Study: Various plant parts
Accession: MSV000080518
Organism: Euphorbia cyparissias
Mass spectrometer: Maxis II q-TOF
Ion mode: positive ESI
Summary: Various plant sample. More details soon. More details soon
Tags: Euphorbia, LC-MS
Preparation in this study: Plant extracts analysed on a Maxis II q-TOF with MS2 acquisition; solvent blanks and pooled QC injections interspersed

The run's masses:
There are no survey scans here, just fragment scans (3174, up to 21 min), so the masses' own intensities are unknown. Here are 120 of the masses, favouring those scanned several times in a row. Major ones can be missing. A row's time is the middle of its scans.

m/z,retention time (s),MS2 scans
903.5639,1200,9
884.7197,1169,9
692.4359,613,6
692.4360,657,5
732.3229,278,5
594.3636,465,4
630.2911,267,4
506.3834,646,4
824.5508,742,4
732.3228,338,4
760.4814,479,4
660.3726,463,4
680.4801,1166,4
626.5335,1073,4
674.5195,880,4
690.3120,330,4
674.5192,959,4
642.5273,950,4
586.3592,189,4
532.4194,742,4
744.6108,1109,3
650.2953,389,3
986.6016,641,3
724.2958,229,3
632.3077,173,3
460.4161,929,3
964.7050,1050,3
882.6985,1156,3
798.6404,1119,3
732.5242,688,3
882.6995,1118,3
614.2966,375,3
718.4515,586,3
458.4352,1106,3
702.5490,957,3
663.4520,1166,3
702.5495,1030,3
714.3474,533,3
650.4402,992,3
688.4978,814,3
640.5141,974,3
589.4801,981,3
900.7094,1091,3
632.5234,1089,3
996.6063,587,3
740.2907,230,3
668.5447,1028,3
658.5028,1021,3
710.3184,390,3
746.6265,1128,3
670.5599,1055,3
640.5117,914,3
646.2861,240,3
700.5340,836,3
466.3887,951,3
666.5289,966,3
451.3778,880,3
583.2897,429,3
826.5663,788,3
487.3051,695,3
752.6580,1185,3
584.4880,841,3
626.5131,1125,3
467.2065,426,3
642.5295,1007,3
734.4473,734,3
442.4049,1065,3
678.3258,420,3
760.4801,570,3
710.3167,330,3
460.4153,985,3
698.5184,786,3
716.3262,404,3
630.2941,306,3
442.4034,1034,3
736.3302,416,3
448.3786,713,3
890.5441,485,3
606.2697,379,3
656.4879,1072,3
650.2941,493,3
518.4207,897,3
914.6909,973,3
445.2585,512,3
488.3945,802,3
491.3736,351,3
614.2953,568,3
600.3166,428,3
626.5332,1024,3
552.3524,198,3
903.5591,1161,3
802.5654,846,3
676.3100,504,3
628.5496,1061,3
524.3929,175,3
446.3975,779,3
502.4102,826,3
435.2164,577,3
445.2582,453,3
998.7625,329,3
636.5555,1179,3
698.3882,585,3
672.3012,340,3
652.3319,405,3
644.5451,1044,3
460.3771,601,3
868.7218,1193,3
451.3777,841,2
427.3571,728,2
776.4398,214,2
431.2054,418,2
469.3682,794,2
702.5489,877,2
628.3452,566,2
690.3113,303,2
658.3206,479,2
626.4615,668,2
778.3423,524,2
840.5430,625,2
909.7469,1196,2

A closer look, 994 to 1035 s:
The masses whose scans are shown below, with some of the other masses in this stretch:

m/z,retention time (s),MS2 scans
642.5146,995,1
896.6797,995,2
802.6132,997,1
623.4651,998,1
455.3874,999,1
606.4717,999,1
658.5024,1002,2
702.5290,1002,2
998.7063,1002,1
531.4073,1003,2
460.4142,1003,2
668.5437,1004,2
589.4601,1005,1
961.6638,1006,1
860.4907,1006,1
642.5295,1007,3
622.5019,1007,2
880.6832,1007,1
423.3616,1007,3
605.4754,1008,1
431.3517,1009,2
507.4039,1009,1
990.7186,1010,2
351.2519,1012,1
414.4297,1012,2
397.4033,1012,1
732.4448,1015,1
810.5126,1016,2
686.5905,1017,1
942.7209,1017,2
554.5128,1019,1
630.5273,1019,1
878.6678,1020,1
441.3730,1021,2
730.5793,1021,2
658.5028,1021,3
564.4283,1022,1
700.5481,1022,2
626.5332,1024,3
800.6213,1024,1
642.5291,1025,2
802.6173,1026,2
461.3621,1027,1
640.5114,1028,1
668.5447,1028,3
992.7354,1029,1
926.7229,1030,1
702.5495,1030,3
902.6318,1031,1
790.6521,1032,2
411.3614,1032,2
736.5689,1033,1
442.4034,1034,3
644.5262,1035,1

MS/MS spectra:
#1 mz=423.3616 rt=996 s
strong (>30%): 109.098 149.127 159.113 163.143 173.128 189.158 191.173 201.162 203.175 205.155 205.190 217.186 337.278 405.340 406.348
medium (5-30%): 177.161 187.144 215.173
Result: Tentative composition C30H47O+. A better scan would help confirm this. Much of the strong signal is not assigned to this ion.

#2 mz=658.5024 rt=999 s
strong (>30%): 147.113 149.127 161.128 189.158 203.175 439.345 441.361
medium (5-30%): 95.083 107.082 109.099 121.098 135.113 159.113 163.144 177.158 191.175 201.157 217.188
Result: Composition C40H68NO6+; not identified further. A better scan would help confirm this. Much of the strong signal is not assigned to this ion.

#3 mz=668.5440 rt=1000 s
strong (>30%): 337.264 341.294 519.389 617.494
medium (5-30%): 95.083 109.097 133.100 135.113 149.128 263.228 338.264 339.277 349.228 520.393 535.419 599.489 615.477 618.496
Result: Tentative composition C39H74NO7+. A better scan would help confirm this. Estimated probability 0.89.
Peaks: 599.489: C35H67O7+ (C4H7N lost); 338.264: C20H36NO3+

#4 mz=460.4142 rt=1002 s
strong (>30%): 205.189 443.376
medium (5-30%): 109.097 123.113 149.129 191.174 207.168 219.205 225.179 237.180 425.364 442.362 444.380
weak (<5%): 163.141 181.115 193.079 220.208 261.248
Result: C30H54NO2+; most likely C30H50O2 as [M+NH4]+. No structure assigned.

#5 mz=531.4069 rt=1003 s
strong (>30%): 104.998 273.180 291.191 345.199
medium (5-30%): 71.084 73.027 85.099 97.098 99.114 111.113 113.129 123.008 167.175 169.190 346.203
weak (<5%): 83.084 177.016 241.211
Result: Tentatively CCCCCCCCCCCCOC(=O)CCSCCC(=O)OCCCCCCC(O)CCCCC or a related isomer (C30H58O5S, [M+H]+).

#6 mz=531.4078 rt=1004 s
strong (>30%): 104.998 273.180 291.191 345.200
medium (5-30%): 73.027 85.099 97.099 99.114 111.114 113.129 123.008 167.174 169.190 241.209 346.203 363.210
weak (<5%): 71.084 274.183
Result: Tentatively CCCCCCCCCCCCOC(=O)CCSCCC(=O)OCCCCCCC(O)CCCCC or a related isomer (C30H58O5S, [M+H]+).

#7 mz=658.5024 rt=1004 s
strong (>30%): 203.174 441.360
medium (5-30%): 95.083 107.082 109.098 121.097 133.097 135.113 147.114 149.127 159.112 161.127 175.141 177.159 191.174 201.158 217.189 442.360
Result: Composition C40H68NO6+; not identified further. A better scan would help confirm this. Much of the strong signal is not assigned to this ion.

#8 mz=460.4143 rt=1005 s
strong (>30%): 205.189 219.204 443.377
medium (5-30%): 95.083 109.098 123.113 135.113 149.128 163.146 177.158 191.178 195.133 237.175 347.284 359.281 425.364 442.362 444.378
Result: C30H54NO2+; most likely C30H50O2 as [M+NH4]+. No structure assigned. Much of the strong signal is not assigned to this ion.

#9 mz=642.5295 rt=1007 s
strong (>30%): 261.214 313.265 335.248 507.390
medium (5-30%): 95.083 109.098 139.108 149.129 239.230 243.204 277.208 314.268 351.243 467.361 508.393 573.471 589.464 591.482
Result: Tentative composition C37H72NO7+. A better scan would help confirm this. Much of the strong signal is not assigned to this ion.

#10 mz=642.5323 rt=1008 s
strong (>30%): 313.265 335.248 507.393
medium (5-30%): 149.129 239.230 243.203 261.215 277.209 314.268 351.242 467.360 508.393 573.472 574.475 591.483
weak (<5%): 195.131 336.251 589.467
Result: Tentative composition C37H72NO7+. A better scan would help confirm this. Much of the strong signal is not assigned to this ion.

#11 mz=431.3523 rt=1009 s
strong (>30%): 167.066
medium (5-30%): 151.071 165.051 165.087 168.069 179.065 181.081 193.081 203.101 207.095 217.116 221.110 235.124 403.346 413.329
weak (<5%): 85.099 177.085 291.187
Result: Tentative composition C28H47O3+. A better scan would help confirm this.

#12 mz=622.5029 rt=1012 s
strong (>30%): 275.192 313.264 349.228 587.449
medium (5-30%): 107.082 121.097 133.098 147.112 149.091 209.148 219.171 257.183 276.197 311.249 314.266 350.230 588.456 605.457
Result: Tentative composition C37H68NO6+.

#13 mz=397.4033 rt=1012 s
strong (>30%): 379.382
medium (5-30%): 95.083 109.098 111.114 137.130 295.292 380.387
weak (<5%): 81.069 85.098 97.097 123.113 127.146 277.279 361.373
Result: Composition C26H53O2+; not identified further. A better scan would help confirm this. Much of the strong signal is not assigned to this ion.

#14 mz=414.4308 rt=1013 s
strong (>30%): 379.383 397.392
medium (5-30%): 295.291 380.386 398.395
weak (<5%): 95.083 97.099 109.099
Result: C26H56NO2+; most likely C26H52O2 as [M+NH4]+. No structure assigned.

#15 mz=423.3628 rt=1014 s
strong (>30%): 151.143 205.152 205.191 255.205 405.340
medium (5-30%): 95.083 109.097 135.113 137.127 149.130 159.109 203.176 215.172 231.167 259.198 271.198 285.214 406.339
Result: Tentative composition C30H47O+. A better scan would help confirm this.

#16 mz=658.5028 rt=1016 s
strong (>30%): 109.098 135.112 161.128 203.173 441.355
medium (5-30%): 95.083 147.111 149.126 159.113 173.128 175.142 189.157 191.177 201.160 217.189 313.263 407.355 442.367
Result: Composition C40H68NO6+; not identified further. A better scan would help confirm this. Much of the strong signal is not assigned to this ion.

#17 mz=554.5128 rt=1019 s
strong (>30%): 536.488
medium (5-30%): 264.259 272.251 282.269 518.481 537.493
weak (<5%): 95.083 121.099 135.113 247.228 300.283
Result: Composition C34H68NO4+; not identified further. A better scan would help confirm this. Much of the strong signal is not assigned to this ion.

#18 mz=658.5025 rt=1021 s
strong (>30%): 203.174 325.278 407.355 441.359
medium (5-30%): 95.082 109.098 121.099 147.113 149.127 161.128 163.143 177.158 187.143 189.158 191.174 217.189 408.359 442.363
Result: Composition C40H68NO6+; not identified further. A better scan would help confirm this. Much of the strong signal is not assigned to this ion.

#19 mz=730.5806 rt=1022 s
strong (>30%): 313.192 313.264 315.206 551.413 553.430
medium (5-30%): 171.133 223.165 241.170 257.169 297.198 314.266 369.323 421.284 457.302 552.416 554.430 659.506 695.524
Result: Composition C41H80NO9+; not identified further. A better scan would help confirm this. Estimated probability 0.92.
Peaks: 659.506: C37H71O9+ (C4H9N lost); 553.430: C29H61O9+ (C12H19N lost); 551.413: C29H59O9+ (C12H21N lost); 313.192: C24H25+

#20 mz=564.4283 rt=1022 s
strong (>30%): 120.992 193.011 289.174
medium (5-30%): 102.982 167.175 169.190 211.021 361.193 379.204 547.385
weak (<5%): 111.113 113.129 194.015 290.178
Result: Composition C30H62NO6S+; not identified further. A better scan would help confirm this.

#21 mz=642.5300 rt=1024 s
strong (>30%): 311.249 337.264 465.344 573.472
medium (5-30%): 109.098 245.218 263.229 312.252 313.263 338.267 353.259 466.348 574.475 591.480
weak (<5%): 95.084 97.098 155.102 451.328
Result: Tentative composition C37H72NO7+. A better scan would help confirm this. Much of the strong signal is not assigned to this ion.

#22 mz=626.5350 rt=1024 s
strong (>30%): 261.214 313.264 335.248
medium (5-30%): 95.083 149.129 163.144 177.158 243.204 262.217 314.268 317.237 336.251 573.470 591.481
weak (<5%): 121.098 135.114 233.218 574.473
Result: Tentative composition C37H72NO6+. A better scan would help confirm this. Much of the strong signal is not assigned to this ion.

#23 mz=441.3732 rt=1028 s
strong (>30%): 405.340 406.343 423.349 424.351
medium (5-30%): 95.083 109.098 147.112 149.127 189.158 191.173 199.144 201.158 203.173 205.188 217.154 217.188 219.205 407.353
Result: Tentative composition C30H49O2+. Much of the strong signal is not assigned to this ion.

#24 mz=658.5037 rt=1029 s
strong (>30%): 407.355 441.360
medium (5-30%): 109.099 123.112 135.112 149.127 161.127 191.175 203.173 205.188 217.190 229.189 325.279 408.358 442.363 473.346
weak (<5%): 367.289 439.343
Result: Composition C40H68NO6+; not identified further. A better scan would help confirm this. Estimated probability 0.95.
Peaks: 439.343: C26H47O5+

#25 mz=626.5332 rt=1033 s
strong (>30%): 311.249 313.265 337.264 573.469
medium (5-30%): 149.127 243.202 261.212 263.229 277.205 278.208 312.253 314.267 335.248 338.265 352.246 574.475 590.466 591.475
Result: Tentative composition C37H72NO6+. A better scan would help confirm this. Much of the strong signal is not assigned to this ion.

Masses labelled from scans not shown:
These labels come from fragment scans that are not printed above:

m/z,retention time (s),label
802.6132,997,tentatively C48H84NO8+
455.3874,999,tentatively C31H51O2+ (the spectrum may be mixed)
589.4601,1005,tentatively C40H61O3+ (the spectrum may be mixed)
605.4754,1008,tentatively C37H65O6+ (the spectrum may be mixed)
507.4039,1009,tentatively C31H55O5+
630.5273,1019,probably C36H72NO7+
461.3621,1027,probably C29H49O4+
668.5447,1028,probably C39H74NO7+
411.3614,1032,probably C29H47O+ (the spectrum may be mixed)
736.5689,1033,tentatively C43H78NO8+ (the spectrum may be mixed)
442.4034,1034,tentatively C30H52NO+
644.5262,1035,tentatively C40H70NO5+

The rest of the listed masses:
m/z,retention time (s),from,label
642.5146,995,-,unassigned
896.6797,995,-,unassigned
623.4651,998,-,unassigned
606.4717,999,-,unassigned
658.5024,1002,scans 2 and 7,probably C40H68NO6+ (the spectrum may be mixed)
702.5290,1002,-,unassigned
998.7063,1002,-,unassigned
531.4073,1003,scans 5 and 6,"tentatively CCCCCCCCCCCCOC(=O)CCSCCC(=O)OCCCCCCC(O)CCCCC or an isomer, C30H58O5S [M+H]+, usually a lab contaminant"
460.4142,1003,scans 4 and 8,probably C30H50O2 [M+NH4]+
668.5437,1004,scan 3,tentatively C39H74NO7+
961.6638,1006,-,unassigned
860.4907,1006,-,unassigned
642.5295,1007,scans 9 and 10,tentatively C37H72NO7+ (the spectrum may be mixed)
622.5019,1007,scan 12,tentatively C37H68NO6+
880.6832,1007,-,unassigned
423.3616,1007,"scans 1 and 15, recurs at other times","tentatively C30H47O+ (the spectrum may be mixed) (perhaps background, or a peak's tail)"
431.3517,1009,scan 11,tentatively C28H47O3+
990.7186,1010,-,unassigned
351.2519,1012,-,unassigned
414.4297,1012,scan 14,probably C26H52O2 [M+NH4]+
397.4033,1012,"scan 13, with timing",probably [M+H]+ of the molecule that gives 414.4297 (C26H52O2)
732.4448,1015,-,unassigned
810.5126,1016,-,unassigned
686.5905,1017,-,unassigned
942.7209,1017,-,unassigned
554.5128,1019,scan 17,probably C34H68NO4+ (the spectrum may be mixed)
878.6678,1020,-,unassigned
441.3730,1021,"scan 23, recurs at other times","tentatively C30H49O2+ (the spectrum may be mixed) (perhaps background, or a peak's tail)"
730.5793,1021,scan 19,probably C41H80NO9+
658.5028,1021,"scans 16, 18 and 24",probably C40H68NO6+ (the spectrum may be mixed)
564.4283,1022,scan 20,probably C30H62NO6S+
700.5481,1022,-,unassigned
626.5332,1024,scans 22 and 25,tentatively C37H72NO6+ (the spectrum may be mixed)
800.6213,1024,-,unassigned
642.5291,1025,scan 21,tentatively C37H72NO7+ (the spectrum may be mixed)
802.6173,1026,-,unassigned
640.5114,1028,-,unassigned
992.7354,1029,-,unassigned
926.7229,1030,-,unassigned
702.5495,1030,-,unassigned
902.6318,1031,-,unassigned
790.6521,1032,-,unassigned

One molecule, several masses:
- At 1012 s, 2 masses probably come from one molecule, C26H52O2: 414.4297 [M+NH4]+ and 397.4033 [M+H]+.